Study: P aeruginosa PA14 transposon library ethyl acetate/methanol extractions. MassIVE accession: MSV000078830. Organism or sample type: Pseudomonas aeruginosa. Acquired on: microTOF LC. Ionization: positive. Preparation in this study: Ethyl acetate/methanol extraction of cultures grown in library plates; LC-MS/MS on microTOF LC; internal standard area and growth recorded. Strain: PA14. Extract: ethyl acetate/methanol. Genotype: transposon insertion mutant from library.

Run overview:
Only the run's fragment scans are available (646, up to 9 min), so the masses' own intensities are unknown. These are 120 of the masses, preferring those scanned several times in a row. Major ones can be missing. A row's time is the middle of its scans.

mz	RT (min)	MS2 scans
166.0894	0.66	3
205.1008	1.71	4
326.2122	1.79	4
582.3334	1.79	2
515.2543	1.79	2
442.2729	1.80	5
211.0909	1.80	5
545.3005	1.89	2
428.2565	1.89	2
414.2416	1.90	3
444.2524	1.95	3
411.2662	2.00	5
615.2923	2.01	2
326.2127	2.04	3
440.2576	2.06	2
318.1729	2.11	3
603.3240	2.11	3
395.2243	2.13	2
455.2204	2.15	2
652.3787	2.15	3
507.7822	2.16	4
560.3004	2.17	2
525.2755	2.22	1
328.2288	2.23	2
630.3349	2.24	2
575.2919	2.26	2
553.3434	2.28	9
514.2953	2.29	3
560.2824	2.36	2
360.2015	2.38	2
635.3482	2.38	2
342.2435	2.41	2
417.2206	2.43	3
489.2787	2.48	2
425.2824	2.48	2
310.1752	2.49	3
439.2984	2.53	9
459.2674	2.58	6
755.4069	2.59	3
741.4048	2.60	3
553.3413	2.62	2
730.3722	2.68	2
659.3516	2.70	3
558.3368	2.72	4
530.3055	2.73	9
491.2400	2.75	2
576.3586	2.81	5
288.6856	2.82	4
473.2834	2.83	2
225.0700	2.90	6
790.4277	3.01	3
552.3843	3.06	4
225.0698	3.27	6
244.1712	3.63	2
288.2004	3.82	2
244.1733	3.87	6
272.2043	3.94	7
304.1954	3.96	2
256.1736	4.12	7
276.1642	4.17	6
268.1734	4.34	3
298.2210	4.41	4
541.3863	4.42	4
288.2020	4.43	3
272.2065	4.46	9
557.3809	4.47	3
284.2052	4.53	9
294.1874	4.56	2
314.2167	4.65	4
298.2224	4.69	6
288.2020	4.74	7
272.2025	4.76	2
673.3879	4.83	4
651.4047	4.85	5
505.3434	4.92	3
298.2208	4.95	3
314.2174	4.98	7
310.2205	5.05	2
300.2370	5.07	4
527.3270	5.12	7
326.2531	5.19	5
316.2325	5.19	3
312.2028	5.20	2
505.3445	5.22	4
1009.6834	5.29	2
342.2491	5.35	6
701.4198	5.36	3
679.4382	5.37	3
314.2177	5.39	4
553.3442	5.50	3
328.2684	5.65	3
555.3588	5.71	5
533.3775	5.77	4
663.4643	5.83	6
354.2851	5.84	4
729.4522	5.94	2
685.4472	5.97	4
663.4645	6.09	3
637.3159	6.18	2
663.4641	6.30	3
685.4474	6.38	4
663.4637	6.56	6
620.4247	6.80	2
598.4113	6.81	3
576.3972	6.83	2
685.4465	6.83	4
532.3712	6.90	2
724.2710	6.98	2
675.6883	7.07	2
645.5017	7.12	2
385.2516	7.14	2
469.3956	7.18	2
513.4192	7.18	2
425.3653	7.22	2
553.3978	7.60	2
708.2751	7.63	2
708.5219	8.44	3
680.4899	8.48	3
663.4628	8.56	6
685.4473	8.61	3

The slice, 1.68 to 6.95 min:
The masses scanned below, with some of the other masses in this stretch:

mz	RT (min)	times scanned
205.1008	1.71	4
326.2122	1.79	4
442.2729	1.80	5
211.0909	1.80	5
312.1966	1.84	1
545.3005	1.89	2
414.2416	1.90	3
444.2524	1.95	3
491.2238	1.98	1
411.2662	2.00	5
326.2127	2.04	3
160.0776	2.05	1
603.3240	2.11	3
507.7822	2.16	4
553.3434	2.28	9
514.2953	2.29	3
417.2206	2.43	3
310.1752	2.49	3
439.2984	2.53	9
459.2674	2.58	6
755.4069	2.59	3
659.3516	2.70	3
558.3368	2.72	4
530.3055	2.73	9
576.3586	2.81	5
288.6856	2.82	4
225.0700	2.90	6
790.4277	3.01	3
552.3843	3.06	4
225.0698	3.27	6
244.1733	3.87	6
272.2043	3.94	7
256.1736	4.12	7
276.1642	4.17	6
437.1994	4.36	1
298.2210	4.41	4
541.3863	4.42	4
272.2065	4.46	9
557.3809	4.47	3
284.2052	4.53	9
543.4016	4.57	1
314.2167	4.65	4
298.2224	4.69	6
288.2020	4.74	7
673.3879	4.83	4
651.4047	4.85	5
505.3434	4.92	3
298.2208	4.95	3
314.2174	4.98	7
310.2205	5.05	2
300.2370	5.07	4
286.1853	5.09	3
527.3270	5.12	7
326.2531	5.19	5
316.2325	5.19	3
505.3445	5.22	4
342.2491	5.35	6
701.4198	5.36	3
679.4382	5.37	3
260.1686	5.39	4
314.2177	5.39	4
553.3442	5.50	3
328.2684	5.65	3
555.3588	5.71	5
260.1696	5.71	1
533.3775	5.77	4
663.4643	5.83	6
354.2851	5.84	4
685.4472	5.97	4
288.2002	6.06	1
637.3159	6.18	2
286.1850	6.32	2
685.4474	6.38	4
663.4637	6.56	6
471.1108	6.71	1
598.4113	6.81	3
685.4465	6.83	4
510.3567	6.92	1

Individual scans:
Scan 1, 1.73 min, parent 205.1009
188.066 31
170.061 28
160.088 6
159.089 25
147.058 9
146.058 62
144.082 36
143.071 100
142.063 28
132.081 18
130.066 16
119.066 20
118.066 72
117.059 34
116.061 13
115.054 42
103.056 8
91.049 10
Ion C11H13N2O2+, likely [M+H]+ of C11H12N2O2; structure open. Confidence 0.83.
Chance of each structure for C11H12N2O2 [M+H]+: Tryptophan, NC(Cc1c[nH]c2ccccc12)C(=O)O, p=0.15; something else, p=0.85

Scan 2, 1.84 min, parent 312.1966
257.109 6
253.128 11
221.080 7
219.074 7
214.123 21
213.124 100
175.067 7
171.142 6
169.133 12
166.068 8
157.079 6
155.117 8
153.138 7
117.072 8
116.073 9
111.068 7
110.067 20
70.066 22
Best ion formula, uncertain: C20H26NO2+. A better scan would help confirm this. Some main peaks are unassigned, so the spectrum may be mixed.

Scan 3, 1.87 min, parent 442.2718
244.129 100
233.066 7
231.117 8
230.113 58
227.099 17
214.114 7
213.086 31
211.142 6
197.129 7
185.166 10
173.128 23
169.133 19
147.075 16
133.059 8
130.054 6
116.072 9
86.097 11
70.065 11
Ion C20H36N5O6+, likely [M+H]+ of C20H35N5O6; structure open. Confidence 0.80.
Chance of each structure for C20H35N5O6 [M+H]+: CCC(C)C(N)C(=O)NC(C(=O)N1CCCC1C(=O)NC(CC(N)=O)C(=O)O)C(C)C (in silico), p=0.06; CC(C)CC(N)C(=O)NC(C(=O)N1CCCC1C(=O)NC(CC(N)=O)C(=O)O)C(C)C (in silico), p=0.04; something else, p=0.90

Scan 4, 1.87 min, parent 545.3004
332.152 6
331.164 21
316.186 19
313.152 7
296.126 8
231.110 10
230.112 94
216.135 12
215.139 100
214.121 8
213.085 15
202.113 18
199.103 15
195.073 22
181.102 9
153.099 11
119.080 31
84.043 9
Best ion formula, uncertain: C23H41N6O9+. A better scan would help confirm this. Confidence 0.54.

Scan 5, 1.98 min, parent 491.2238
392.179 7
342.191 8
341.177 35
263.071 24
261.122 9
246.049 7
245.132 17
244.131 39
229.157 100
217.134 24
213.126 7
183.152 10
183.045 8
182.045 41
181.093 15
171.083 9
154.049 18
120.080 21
Ion C20H35N4O8S+, likely [M+H]+ of C20H34N4O8S; structure open. A better scan would help confirm this. Confidence 0.81.

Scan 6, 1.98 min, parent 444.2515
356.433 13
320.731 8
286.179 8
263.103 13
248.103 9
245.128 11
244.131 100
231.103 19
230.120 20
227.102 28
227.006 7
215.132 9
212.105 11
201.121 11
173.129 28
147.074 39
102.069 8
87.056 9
Ion C19H34N5O7+, likely [M+H]+ of C19H33N5O7; structure open. A better scan would help confirm this. Confidence 0.77.
Chance of each structure for C19H33N5O7 [M+H]+: CC(C)C(NC(=O)C1CCCN1C(=O)C(NC(=O)C(N)CCC(N)=O)C(C)O)C(=O)O (in silico), p=0.10; something else, p=0.90

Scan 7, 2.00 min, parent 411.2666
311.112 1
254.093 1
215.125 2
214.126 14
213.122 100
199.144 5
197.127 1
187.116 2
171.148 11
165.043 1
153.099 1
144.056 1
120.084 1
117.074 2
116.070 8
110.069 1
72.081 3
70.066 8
Likely CC(C)C(N)C(=O)NC(C(=O)N1CCCC1C(=O)N1CCCC1C(=O)O)C(C)C or a close isomer (C20H34N4O5, [M+H]+). Confidence 0.77. Class: Polypeptides.

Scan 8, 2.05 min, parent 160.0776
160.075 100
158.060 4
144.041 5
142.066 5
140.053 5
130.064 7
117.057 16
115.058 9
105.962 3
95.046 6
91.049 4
Precursor loses H2O to 142.066. Best ion formula, uncertain: C10H10NO+. A better scan would help confirm this.

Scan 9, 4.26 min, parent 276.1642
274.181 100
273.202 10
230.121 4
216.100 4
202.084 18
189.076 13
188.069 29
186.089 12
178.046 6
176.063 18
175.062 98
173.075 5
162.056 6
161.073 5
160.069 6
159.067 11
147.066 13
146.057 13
Likely calcium adduct ion: CaC15H26NO+. A better scan would help confirm this. Confidence 0.69.

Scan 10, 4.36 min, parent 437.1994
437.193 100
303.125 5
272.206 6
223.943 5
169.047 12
Best ion formula, uncertain: C24H30NaO6+. This ion alone may not settle the call. Confidence 0.69.

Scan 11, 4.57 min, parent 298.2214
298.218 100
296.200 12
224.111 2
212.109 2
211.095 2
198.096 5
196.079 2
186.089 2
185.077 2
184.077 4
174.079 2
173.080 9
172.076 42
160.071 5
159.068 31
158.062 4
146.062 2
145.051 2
Tentatively CCCCCCCCC=CCc1cc(=O)c2ccccc2[nH]1 or a related isomer (C20H27NO, [M+H]+). Confidence 0.51. Class: Quinolines and derivatives.

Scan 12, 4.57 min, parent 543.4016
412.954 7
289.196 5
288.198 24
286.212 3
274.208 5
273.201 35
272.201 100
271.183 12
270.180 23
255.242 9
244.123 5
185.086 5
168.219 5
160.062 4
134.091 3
Best ion formula, uncertain: C36H51N2O2+. Confidence 0.82.

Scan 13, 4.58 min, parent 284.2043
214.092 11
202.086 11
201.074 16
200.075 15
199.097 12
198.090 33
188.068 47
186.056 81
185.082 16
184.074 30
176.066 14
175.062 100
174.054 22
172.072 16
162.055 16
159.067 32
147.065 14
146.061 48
Likely calcium adduct ion: CaC13H30N3O+. Confidence 0.91.

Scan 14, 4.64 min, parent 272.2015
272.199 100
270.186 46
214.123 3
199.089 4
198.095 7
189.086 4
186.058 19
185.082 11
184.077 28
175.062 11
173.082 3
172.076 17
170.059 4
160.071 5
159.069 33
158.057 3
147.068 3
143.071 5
Ion C18H26NO+, likely [M+H]+ of C18H25NO; structure open.

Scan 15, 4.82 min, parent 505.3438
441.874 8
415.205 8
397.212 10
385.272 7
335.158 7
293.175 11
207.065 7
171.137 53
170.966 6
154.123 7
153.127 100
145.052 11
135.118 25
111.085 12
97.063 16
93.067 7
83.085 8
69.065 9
Tentatively Rha-C10-C10, CCCCCCCC(CC(=O)O)OC(=O)CC(CCCCCCC)OC1OC(C)C(O)C(O)C1O or a related isomer (C26H48O9, [M+H]+). A better scan would help confirm this. Confidence 0.63.

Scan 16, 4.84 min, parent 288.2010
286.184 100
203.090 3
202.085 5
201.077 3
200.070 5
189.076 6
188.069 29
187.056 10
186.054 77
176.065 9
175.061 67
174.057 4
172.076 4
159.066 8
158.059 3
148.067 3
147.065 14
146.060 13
Likely calcium adduct ion: CaC17H30N+. Confidence 0.56.

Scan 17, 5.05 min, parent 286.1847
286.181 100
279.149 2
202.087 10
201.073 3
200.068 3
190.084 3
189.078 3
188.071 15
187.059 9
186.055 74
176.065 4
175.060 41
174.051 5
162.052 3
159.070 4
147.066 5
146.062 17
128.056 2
Likely calcium adduct ion: CaC15H29NNa+. Confidence 0.79.

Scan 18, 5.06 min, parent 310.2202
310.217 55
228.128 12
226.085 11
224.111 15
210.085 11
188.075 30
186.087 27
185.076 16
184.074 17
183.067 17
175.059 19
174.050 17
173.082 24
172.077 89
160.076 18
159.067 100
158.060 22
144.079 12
Best ion formula, uncertain: C21H28NO+. A better scan would help confirm this. Confidence 0.85.

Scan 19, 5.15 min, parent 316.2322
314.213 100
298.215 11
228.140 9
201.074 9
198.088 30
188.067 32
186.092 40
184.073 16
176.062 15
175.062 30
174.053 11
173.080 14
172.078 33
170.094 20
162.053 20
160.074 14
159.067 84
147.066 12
Ion C20H30NO2+, likely [M+H]+ of C20H29NO2; structure open.

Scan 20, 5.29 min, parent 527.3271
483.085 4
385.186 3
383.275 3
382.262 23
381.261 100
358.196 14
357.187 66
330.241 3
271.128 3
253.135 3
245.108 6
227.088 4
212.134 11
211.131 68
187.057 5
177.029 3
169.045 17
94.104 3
Likely Rha-C10-C10, CCCCCCCC(CC(=O)O)OC(=O)CC(CCCCCCC)OC1OC(C)C(O)C(O)C1O or a close isomer (C26H48O9, [M+Na]+). Confidence 0.79.

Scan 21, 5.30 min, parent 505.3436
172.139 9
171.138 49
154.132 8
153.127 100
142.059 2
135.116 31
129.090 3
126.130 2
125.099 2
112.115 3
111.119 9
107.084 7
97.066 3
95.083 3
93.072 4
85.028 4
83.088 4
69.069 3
Likely Rha-C10-C10, CCCCCCCC(CC(=O)O)OC(=O)CC(CCCCCCC)OC1OC(C)C(O)C(O)C1O or a close isomer (C26H48O9, [M+H]+). Confidence 0.79. Class: Fatty Acyls.

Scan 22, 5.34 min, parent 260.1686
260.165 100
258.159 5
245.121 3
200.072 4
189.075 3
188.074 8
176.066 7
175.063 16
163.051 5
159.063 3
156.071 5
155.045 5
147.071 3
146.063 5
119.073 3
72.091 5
Likely calcium adduct ion: CaC15H26N+. A better scan would help confirm this. Confidence 0.68.

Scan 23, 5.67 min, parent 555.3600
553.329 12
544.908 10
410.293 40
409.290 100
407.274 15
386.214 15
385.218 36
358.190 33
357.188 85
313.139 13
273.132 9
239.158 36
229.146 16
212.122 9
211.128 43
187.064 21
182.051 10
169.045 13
Tentatively CCCCCCCCCC(CC(=O)O)OC(=O)CC(CCCCCCC)OC1OC(C)C(O)C(O)C1O or a related isomer (C28H52O9, [M+Na]+). Confidence 0.51.
Chance of each structure for C28H52O9 [M+Na]+: CCCCCCCCCC(CC(=O)O)OC(=O)CC(CCCCCCC)OC1OC(C)C(O)C(O)C1O, p=0.41; CCCCCCCCCC(CC(=O)OC(CCCCCCC)CC(=O)O)OC1OC(C)C(O)C(O)C1O, p=0.14; something else, p=0.45

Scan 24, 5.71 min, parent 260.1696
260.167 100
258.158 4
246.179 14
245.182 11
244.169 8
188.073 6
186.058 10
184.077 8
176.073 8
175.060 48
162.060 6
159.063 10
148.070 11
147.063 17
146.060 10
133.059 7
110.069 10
Likely calcium adduct ion: CaC15H26N+. A better scan would help confirm this. Confidence 0.71.

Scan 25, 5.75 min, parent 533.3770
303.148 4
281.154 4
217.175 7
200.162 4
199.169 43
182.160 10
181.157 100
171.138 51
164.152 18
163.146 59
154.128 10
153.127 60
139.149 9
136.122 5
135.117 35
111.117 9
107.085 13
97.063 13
Appears at about the same time as scan 23, and together they fit one molecule, C28H52O9, as [M+Na]+ there and [M+H]+ here. From this scan alone: Tentatively CCCCCCCCCC(CC(=O)OC(CCCCCCC)CC(=O)O)OC1OC(C)C(O)C(O)C1O or a related isomer (C28H52O9, [M+H]+). Confidence 0.52.
Chance of each structure for C28H52O9 [M+H]+: CCCCCCCCCC(CC(=O)OC(CCCCCCC)CC(=O)O)OC1OC(C)C(O)C(O)C1O, p=0.26; CCCCCCCCCC(CC(=O)O)OC(=O)CC(CCCCCCC)OC1OC(C)C(O)C(O)C1O, p=0.18; something else, p=0.56

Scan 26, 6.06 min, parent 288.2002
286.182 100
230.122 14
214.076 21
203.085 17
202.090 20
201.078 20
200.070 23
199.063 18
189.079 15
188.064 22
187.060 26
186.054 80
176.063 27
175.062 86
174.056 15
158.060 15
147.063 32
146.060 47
Likely magnesium adduct ion: MgC14H29N2ONa+. Confidence 0.58.

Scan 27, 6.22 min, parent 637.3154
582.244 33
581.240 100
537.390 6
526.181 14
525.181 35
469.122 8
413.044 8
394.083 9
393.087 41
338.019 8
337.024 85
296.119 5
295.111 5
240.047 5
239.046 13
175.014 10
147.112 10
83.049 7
Best ion formula, uncertain: C33H51O8P2+. Confidence 0.58.
Chance of each structure for C33H50O8P2 [M+H]+: CC(C)(C)c1ccc(OP2(=O)OCC3(CO2)COP(=O)(Oc2ccc(C(C)(C)C)cc2C(C)(C)C)OC3)c(C(C)(C)C)c1, p=0.47; something else, p=0.53

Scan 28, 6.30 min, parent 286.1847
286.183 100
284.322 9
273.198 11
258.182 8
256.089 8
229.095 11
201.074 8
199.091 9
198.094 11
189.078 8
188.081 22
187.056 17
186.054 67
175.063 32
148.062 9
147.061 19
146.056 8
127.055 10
Likely calcium adduct ion: CaC17H28N+. A better scan would help confirm this. Confidence 0.58.

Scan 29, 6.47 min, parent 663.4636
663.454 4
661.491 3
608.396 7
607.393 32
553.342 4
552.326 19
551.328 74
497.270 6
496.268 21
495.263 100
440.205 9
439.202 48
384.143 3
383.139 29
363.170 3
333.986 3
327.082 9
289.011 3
Likely Tris(2,4-di-tert-butylphenyl)phosphate, CC(C)(C)c1ccc(OP(=O)(Oc2ccc(C(C)(C)C)cc2C(C)(C)C)Oc2ccc(C(C)(C)C)cc2C(C)(C)C)c(C(C)(C)C)c1 (C42H63O4P, [M+H]+). Confidence 0.83. Class: Organic phosphoric acids and derivatives.
Chance of each structure for C42H63O4P [M+H]+: Tris(2,4-di-tert-butylphenyl)phosphate, CC(C)(C)c1ccc(OP(=O)(Oc2ccc(C(C)(C)C)cc2C(C)(C)C)Oc2ccc(C(C)(C)C)cc2C(C)(C)C)c(C(C)(C)C)c1, p=0.83; something else, p=0.17

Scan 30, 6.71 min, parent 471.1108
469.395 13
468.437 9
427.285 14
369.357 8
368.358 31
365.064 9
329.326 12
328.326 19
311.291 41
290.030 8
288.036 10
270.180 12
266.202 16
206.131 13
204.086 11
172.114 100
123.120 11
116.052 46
Best ion formula, uncertain: C26H16N4NaO4+. This ion alone may not settle the call. Some main peaks are unassigned, so the spectrum may be mixed.

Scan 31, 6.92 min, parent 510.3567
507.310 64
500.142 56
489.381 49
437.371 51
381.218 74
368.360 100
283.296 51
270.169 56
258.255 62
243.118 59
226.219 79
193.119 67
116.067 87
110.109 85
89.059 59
Best ion formula, uncertain: C25H53NO7P+.

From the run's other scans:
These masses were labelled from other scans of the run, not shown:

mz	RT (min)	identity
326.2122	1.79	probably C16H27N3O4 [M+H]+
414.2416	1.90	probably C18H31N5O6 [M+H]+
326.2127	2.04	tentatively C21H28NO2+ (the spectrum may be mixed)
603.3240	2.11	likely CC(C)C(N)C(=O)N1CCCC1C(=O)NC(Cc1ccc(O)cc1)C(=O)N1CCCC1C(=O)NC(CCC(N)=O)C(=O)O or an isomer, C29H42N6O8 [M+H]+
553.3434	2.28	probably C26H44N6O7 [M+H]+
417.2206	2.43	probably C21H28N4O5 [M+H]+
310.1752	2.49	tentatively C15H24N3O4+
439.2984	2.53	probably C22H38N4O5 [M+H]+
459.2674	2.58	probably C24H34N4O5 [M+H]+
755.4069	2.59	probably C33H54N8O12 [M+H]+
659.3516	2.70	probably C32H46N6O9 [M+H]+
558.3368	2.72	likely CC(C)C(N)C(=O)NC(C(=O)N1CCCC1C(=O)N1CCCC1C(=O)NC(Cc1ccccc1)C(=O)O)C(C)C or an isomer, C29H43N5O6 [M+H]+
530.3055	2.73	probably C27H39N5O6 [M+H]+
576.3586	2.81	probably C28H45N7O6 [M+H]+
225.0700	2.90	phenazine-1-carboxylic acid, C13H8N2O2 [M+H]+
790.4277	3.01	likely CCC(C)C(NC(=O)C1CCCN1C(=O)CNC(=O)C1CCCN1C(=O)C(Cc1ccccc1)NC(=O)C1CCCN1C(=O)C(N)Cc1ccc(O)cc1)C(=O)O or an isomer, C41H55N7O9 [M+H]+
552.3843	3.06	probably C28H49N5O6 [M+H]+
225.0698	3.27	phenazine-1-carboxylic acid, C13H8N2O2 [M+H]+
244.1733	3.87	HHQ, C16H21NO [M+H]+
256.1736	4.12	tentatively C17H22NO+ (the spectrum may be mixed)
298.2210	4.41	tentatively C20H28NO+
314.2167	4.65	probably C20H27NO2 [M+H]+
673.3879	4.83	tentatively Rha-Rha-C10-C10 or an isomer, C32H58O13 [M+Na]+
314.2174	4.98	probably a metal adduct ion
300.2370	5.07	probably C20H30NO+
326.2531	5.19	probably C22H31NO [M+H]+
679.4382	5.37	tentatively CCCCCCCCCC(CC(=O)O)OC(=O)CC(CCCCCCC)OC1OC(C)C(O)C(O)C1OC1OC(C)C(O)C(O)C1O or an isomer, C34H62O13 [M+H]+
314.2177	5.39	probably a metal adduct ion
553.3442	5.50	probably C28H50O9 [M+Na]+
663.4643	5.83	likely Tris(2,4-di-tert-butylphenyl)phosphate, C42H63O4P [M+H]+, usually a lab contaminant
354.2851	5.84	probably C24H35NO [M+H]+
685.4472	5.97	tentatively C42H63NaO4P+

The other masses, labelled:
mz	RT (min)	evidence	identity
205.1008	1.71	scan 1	probably C11H12N2O2 [M+H]+
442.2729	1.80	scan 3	probably C20H35N5O6 [M+H]+
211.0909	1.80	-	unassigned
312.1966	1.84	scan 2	tentatively C20H26NO2+ (the spectrum may be mixed)
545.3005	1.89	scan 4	tentatively C23H41N6O9+
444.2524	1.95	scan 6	probably C19H33N5O7 [M+H]+
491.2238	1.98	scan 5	probably C20H34N4O8S [M+H]+
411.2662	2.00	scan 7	likely CC(C)C(N)C(=O)NC(C(=O)N1CCCC1C(=O)N1CCCC1C(=O)O)C(C)C or an isomer, C20H34N4O5 [M+H]+
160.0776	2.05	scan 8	tentatively C10H10NO+
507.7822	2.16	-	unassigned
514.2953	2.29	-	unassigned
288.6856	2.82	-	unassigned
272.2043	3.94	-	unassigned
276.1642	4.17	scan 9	probably a calcium adduct ion
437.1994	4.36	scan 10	tentatively C24H30NaO6+
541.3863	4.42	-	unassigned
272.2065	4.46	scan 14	probably C18H25NO [M+H]+
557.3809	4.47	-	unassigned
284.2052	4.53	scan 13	probably a calcium adduct ion
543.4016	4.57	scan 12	tentatively C36H51N2O2+
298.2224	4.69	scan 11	tentatively CCCCCCCCC=CCc1cc(=O)c2ccccc2[nH]1 or an isomer, C20H27NO [M+H]+
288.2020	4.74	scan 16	probably a calcium adduct ion
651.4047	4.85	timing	probably [M+H]+ of the molecule that gives 673.3879 (tentatively Rha-Rha-C10-C10 or an isomer)
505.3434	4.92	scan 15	tentatively Rha-C10-C10 or an isomer, C26H48O9 [M+H]+
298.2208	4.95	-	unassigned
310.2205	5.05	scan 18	tentatively C21H28NO+
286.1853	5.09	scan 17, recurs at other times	probably a calcium adduct ion (perhaps background, or a peak's tail)
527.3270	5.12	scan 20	likely Rha-C10-C10 or an isomer, C26H48O9 [M+Na]+
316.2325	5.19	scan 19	probably C20H29NO2 [M+H]+
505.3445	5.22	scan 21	likely Rha-C10-C10 or an isomer, C26H48O9 [M+H]+
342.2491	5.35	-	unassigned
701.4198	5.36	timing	probably [M+Na]+ of the molecule that gives 679.4382 (C34H62O13)
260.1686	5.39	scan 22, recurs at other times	probably a calcium adduct ion (perhaps background, or a peak's tail)
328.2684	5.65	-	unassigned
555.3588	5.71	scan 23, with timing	tentatively CCCCCCCCCC(CC(=O)O)OC(=O)CC(CCCCCCC)OC1OC(C)C(O)C(O)C1O or an isomer, C28H52O9 [M+Na]+, though it may just be [M+Na]+ of the molecule that gives 533.3775 (C28H52O9)
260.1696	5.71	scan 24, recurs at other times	probably a calcium adduct ion (perhaps background, or a peak's tail)
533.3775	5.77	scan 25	tentatively CCCCCCCCCC(CC(=O)OC(CCCCCCC)CC(=O)O)OC1OC(C)C(O)C(O)C1O or an isomer, C28H52O9 [M+H]+
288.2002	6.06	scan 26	probably a magnesium adduct ion
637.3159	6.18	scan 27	tentatively C33H51O8P2+
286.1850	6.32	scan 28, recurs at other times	probably a calcium adduct ion (perhaps background, or a peak's tail)
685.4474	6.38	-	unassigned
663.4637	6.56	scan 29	likely Tris(2,4-di-tert-butylphenyl)phosphate, C42H63O4P [M+H]+, usually a lab contaminant
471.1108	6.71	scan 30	tentatively C26H16N4NaO4+ (the spectrum may be mixed)
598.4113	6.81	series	probably a PEG-type polymer or detergent, in a series 44.026 Da apart in neutral mass
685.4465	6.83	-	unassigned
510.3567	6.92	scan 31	tentatively C25H53NO7P+, in a PEG-type series, so probably a contaminant

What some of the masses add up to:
- At 4.83 min, 2 masses probably come from one molecule, tentatively Rha-Rha-C10-C10 or an isomer (C32H58O13): 673.3879 [M+Na]+ and 651.4047 [M+H]+.
- At 5.37 min, 2 masses probably come from one molecule, tentatively CCCCCCCCCC(CC(=O)O)OC(=O)CC(CCCCCCC)OC1OC(C)C(O)C(O)C1OC1OC(C)C(O)C(O)C1O or an isomer (C34H62O13): 679.4382 [M+H]+ and 701.4198 [M+Na]+.